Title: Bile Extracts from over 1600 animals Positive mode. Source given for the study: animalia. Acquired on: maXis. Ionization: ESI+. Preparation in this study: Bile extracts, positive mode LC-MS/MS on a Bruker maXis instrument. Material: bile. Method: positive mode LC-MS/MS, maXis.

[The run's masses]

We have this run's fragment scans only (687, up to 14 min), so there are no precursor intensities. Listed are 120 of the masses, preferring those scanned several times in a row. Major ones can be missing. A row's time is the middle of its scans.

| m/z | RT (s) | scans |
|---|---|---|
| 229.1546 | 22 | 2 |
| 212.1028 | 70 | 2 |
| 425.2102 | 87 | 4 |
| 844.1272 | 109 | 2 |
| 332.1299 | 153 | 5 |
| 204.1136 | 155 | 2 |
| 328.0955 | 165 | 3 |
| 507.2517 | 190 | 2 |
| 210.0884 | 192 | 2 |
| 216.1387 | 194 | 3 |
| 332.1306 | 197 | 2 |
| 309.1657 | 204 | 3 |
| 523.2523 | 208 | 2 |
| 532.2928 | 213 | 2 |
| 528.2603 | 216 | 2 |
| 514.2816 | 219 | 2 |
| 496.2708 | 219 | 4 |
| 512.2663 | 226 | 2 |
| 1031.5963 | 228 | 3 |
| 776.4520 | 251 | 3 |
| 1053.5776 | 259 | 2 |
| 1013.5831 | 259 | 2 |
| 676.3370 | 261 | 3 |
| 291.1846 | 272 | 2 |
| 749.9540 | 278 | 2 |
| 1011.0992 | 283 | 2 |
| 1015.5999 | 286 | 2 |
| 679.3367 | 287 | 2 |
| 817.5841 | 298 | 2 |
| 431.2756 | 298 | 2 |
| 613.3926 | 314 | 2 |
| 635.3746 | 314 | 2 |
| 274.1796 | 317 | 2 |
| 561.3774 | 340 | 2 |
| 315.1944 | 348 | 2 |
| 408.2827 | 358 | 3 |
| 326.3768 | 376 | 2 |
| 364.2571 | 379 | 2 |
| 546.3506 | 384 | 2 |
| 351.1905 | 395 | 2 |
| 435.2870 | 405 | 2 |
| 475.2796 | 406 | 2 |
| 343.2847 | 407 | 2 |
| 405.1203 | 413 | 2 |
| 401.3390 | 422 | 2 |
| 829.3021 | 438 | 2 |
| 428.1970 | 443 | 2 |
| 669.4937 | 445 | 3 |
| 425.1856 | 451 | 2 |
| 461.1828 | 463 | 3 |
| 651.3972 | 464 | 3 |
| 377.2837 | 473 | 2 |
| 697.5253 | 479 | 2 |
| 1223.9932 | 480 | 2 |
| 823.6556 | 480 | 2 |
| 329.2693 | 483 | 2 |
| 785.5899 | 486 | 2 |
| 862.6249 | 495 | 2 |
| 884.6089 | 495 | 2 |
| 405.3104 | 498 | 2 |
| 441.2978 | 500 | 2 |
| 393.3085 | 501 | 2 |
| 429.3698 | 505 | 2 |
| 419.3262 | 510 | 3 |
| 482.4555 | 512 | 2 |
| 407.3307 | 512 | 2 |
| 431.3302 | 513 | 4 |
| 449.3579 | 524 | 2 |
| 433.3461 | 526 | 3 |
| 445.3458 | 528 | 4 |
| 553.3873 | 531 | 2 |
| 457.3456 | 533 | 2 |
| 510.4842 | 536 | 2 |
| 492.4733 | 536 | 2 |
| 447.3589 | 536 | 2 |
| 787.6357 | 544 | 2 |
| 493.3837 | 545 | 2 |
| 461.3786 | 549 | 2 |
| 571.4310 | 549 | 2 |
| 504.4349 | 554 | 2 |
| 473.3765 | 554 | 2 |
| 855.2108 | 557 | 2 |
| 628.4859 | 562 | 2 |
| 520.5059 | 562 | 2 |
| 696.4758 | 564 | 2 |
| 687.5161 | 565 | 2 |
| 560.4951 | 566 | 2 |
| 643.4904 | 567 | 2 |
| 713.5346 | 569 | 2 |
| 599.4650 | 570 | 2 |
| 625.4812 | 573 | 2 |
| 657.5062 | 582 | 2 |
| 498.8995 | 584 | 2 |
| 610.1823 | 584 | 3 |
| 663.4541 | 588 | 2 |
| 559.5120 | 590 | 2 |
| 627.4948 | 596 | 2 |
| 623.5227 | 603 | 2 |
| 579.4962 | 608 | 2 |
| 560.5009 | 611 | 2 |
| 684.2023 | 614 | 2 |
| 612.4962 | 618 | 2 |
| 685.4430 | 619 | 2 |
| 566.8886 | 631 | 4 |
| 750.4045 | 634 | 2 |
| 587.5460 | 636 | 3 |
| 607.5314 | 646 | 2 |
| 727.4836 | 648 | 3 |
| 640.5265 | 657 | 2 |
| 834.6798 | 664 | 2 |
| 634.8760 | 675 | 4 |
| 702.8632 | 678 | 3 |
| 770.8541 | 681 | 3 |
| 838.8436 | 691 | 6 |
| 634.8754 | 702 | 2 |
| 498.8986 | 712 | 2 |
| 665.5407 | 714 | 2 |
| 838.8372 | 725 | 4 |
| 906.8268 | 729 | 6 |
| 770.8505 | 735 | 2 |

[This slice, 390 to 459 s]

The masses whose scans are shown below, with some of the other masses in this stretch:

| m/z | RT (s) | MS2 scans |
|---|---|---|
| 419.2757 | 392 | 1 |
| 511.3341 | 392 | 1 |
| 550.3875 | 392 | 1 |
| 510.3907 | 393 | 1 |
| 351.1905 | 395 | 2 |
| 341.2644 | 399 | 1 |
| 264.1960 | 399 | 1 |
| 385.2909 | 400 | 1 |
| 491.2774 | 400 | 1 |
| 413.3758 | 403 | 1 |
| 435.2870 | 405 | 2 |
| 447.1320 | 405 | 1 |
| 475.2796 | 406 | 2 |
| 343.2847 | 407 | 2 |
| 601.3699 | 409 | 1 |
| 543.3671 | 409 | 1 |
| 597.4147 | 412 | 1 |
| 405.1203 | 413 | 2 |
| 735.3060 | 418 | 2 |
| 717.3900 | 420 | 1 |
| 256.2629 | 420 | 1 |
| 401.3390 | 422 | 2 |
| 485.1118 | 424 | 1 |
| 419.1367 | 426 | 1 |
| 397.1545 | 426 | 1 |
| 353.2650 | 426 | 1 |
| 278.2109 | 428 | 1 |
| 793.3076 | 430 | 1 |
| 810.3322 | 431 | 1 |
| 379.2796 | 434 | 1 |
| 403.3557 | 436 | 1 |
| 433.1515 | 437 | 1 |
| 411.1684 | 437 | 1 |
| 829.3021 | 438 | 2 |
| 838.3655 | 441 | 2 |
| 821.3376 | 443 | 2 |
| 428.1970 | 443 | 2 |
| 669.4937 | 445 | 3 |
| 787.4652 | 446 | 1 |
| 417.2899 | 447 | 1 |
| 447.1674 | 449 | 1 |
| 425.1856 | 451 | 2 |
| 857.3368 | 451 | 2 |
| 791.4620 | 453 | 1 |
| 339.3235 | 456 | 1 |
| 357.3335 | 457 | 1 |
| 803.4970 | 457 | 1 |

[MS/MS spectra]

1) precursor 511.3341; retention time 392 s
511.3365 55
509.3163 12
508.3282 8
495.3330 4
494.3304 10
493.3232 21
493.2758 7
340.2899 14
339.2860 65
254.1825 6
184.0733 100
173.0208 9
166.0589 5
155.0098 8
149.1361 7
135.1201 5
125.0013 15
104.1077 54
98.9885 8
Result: Precursor loses H2O to 493.3232. Small ions: 104.1077 C5H14NO+.

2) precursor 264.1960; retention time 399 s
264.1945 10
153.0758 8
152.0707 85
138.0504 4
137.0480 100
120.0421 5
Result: Likely formula C16H25NO2 ([M+H]+, ion C16H26NO2+). Confidence 0.97. Likely class: Benzene and substituted derivatives.
Assigned peaks:
  152.0707 C8H10NO2+
  264.1945 C16H26NO2+ precursor

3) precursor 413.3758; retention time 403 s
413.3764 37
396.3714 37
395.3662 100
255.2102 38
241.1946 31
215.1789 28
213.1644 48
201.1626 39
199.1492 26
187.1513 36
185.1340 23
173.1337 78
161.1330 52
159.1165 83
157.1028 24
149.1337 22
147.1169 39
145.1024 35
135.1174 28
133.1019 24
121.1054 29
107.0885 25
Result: Ion formula C29H49O+; adduct and structure open. Confidence 0.99. Likely class: Steroids and steroid derivatives.
Assigned peaks:
  133.1019 C10H13+
  135.1174 C10H15+
  145.1024 C11H13+
  147.1169 C11H15+
  149.1337 C11H17+
  159.1165 C12H15+
  161.1330 C12H17+
  173.1337 C13H17+
  199.1492 C15H19+
  201.1626 C15H21+
  213.1644 C16H21+
  215.1789 C16H23+
  241.1946 C18H25+
  255.2102 C19H27+
  395.3662 C29H47+
  413.3764 C29H49O+ precursor

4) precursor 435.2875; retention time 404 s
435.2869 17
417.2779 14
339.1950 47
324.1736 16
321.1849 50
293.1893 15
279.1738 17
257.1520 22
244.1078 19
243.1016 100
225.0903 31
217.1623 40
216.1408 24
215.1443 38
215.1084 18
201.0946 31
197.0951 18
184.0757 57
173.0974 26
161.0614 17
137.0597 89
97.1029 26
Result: Precursor loses H2O to 417.2779. Ranked ion formulas (unconfirmed): C21H43N2O5S+ 0.26.

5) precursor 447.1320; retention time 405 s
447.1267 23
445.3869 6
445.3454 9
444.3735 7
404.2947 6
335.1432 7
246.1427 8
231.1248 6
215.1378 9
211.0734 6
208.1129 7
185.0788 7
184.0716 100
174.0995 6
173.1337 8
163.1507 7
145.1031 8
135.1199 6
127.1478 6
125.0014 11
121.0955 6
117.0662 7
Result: Small ions: 127.1478 C9H19+, 121.0955 C4H13N2O2+. Ranked ion formulas (unconfirmed): C20H23N4O6S+ 0.14.

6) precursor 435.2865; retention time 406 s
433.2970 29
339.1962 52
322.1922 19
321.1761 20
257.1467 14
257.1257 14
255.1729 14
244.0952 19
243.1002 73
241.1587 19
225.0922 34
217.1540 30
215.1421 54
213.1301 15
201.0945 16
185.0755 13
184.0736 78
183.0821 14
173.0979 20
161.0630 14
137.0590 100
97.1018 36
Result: Small ions: 97.1018 C7H13+.

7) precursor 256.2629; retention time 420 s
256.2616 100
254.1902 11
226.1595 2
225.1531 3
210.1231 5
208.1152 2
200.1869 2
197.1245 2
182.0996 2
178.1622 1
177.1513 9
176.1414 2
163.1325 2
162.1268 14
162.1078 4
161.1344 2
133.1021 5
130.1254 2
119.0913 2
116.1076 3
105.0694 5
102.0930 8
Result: Tentative composition C16H34NO+. A better scan would help confirm this.

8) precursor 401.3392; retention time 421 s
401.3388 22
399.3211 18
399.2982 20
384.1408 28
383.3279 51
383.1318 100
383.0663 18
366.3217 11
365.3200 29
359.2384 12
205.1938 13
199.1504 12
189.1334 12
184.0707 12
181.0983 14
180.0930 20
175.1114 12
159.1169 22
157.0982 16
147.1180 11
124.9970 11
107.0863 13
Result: Tentative composition C27H45O2+. Much of the strong signal is not assigned to this ion.

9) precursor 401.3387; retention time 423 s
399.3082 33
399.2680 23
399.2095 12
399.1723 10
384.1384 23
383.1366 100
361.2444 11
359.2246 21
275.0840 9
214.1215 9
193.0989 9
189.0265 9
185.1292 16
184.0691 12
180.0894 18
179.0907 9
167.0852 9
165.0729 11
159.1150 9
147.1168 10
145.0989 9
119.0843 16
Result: Tentative composition C27H45O2+. Much of the strong signal is not assigned to this ion.

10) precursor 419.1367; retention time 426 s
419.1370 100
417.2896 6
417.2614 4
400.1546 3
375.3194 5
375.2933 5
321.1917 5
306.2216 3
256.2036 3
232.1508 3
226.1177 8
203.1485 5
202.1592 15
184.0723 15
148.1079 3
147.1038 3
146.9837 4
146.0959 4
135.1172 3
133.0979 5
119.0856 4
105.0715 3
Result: Small ions: 135.1172 C10H15+, 119.0856 C9H11+.

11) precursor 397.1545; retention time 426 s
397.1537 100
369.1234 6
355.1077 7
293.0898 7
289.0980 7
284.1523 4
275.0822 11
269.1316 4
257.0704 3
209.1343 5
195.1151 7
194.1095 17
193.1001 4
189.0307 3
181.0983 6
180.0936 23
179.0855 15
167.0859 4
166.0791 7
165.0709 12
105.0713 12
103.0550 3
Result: Likely formula C23H25O4P ([M+H]+, ion C23H26O4P+). Confidence 0.92.
Assigned peaks:
  103.0550 C8H7+
  165.0709 C13H9+
  167.0859 C13H11+
  179.0855 C14H11+
  189.0307 C7H10O4P+
  275.0822 C15H16O3P+
  355.1077 C20H20O4P+
  369.1234 C21H22O4P+
  397.1537 C23H26O4P+ precursor

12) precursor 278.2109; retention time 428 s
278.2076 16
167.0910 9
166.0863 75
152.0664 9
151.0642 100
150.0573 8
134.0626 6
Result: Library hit: 2-Ethylhexyl 4-(dimethylamino)benzoate; C17H27NO2; [M+H]+; CCCCC(CC)COC(=O)c1ccc(N(C)C)cc1. Could also be Terbucarb (CNC(=O)Oc1c(C(C)(C)C)cc(C)cc1C(C)(C)C). Class: Benzene and substituted derivatives.
Assigned peaks:
  166.0863 C9H12NO2+

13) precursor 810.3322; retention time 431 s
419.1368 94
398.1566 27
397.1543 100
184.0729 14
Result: Appears at about the same time as scan 11, and together they fit one molecule, C23H25O4P, as [M+H]+ there and [2M+NH4]+ here. So this ion is probably C46H54NO8P2+.
Assigned peaks:
  184.0729 C5H15NO4P+

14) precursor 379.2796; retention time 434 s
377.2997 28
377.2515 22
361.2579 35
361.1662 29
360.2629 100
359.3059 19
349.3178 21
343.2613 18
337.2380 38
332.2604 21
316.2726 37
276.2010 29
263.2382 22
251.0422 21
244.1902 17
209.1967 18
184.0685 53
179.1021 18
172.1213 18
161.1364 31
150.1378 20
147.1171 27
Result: Ion formula C21H40NaO4+; adduct and structure open. Another ion of the same compound would help confirm this.

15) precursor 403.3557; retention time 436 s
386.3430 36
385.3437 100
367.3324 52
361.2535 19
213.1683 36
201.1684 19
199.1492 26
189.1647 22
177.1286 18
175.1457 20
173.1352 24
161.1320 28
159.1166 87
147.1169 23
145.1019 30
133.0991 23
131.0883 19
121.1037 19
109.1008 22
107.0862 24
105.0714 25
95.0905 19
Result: Likely formula C27H46O2 ([M+H]+, ion C27H47O2+). Confidence 0.84. Likely class: Steroids and steroid derivatives.
Assigned peaks:
  107.0862 C8H11+
  109.1008 C8H13+
  145.1019 C11H13+
  147.1169 C11H15+
  159.1166 C12H15+
  161.1320 C12H17+
  177.1286 C12H17O+
  189.1647 C14H21+
  199.1492 C15H19+
  367.3324 C27H43+
  385.3437 C27H45O+
Chance of each structure for C27H46O2 [M+H]+:
  CC(C)CCCC(C)C1CCC2C3CC4OC45CC(O)CCC5(C)C3CCC12C (0.14)
  4beta-hydroxy-cholesterol (LMST01010014), CC(C)CCCC(C)C1CCC2C3CC=C4C(O)C(O)CCC4(C)C3CCC12C (0.11)
  CC(C)CCCC(C)C1CCC2C3CC(O)C4(C)CC(O)CCC4=C3CCC12C (0.08)
  5Alpha-Cholestan-3Beta-Ol-6-One, CC(C)CCCC(C)C1CCC2C3CC(=O)C4CC(O)CCC4(C)C3CCC12C (0.06)
  CC(C)CCCC(C)C1CCC2C3CC=C4CC(O)CCC4(C)C3C(O)CC12C (0.05)
  not listed (0.56)

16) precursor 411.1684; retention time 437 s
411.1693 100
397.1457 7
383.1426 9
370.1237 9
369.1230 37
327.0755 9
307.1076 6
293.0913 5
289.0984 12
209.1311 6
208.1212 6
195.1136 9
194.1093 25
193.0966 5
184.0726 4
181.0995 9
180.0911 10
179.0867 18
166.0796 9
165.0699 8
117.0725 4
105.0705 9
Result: Tentative composition C24H28O4P+. Confidence 0.54.
Assigned peaks:
  105.0705 C8H9+
  165.0699 C13H9+
  179.0867 C14H11+
  293.0913 C15H18O4P+
  307.1076 C16H20O4P+
  327.0755 C18H16O4P+
  369.1230 C21H22O4P+
  383.1426 C22H24O4P+
  411.1693 C24H28O4P+ precursor
Chance of each structure for C24H27O4P [M+H]+:
  Trixylyl phosphate, Cc1cc(C)cc(OP(=O)(Oc2ccc(C)cc2C)Oc2cccc(C)c2C)c1 (0.15)
  tris(2,4-dimethylphenyl) phosphate, Cc1ccc(OP(=O)(Oc2ccc(C)cc2C)Oc2ccc(C)cc2C)c(C)c1 (0.04)
  not listed (0.81)

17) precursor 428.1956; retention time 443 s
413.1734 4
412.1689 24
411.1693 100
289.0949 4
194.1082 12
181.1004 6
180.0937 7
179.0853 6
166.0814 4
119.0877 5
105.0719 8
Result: Precursor loses NH3 to 411.1693. Ranked ion formulas (unconfirmed): C23H27FN3O4+ 0.18.

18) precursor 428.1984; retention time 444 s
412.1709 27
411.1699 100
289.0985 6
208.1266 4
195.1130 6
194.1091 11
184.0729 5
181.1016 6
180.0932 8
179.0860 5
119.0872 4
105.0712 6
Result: Precursor loses NH3 to 411.1699. Ranked ion formulas (unconfirmed): C23H30N3O3S+ 0.82. Top candidate: [M+H]+ of C23H29N3O3S. Assuming C23H30N3O3S+: fragments: 411.1699 C23H27N2O3S+, 289.0985 C15H17N2O2S+, 195.1130 C10H15N2O2+, 105.0712 C8H9+.

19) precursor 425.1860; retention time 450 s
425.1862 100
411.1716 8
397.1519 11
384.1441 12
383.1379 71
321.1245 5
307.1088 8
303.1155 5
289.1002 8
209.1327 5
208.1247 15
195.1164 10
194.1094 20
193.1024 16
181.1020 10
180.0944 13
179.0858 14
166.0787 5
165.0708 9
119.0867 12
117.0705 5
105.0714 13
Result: Precursor loses C3H6 to 383.1379. Small ions: 117.0705 C9H9+.

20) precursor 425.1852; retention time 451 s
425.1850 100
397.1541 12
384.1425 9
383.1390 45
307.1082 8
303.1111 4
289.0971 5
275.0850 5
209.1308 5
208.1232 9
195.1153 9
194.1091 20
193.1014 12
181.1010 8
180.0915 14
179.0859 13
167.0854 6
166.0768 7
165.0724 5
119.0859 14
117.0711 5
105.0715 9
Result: Precursor loses C2H4 to 397.1541, C3H6 to 383.1390. Small ions: 119.0859 C9H11+.

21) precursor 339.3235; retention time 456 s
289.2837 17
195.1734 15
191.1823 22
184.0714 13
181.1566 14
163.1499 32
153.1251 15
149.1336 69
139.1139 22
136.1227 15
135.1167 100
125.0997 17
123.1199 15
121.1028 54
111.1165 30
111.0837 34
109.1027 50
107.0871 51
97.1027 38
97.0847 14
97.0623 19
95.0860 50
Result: Small ions: 135.1167 C10H15+, 111.1165 C8H15+, 95.0860 C7H11+.

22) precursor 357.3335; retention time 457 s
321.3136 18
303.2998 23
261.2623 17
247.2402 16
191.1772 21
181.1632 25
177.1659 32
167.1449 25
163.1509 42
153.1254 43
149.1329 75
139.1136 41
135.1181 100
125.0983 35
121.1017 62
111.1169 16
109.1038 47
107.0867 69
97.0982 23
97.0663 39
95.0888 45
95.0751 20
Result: Precursor loses 2 H2O to 321.3136. Small ions: 149.1329 C11H17+, 135.1181 C10H15+, 121.1017 C9H13+, 111.1169 C8H15+, 107.0867 C8H11+. Ranked ion formulas (unconfirmed): C22H45O3+ 0.19.

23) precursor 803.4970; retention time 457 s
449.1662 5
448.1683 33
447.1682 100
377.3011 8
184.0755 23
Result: Tentative composition C42H78KNaO8P+. Another ion of the same compound would help confirm this. Confidence 0.73.
Assigned peaks:
  447.1682 C20H34KNaO5P+

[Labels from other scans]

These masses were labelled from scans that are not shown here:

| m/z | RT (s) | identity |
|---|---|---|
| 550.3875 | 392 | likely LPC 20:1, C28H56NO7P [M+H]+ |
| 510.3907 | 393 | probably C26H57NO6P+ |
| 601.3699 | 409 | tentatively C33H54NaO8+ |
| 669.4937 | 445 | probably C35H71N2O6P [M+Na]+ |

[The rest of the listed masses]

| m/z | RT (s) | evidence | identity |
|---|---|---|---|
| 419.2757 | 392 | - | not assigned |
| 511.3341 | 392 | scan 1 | not assigned |
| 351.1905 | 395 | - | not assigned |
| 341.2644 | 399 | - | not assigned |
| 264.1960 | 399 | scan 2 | probably C16H25NO2 [M+H]+ |
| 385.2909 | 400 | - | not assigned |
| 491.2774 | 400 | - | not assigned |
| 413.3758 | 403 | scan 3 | C29H49O+ |
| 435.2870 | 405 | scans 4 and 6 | not assigned |
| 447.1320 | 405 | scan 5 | not assigned |
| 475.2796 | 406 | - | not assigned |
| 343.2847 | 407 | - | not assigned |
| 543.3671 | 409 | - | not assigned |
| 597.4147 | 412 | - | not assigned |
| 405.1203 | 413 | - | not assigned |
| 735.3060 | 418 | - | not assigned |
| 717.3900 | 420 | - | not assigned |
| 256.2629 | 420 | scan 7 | tentatively C16H34NO+ |
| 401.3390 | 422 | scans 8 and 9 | tentatively C27H45O2+ (the spectrum may be mixed) |
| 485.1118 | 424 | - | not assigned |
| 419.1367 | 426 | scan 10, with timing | probably [M+Na]+ of the molecule that gives 397.1545 (C23H25O4P) |
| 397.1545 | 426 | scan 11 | probably C23H25O4P [M+H]+ |
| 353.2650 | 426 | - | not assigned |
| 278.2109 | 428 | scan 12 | putatively 2-Ethylhexyl 4-(dimethylamino)benzoate or an isomer, C17H27NO2 [M+H]+ |
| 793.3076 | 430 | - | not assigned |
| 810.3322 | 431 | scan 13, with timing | probably [2M+NH4]+ of the molecule that gives 397.1545 (C23H25O4P) |
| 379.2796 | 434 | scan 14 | probably C21H40NaO4+ |
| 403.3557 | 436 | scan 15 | probably C27H46O2 [M+H]+ |
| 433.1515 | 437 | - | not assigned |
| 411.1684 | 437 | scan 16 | tentatively C24H28O4P+ |
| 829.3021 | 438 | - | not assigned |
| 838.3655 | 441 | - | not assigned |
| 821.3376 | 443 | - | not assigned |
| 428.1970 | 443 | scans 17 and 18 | not assigned |
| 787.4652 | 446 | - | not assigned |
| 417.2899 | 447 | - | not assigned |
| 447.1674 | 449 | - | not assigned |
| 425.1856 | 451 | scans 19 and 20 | not assigned |
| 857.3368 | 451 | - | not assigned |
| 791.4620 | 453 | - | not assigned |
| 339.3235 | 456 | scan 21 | not assigned |
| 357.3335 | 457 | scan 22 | not assigned |
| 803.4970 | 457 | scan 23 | tentatively C42H78KNaO8P+ |

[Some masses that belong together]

- At 426 s, 3 masses probably come from one molecule, C23H25O4P: 397.1545 [M+H]+, 419.1367 [M+Na]+ and 810.3322 [2M+NH4]+.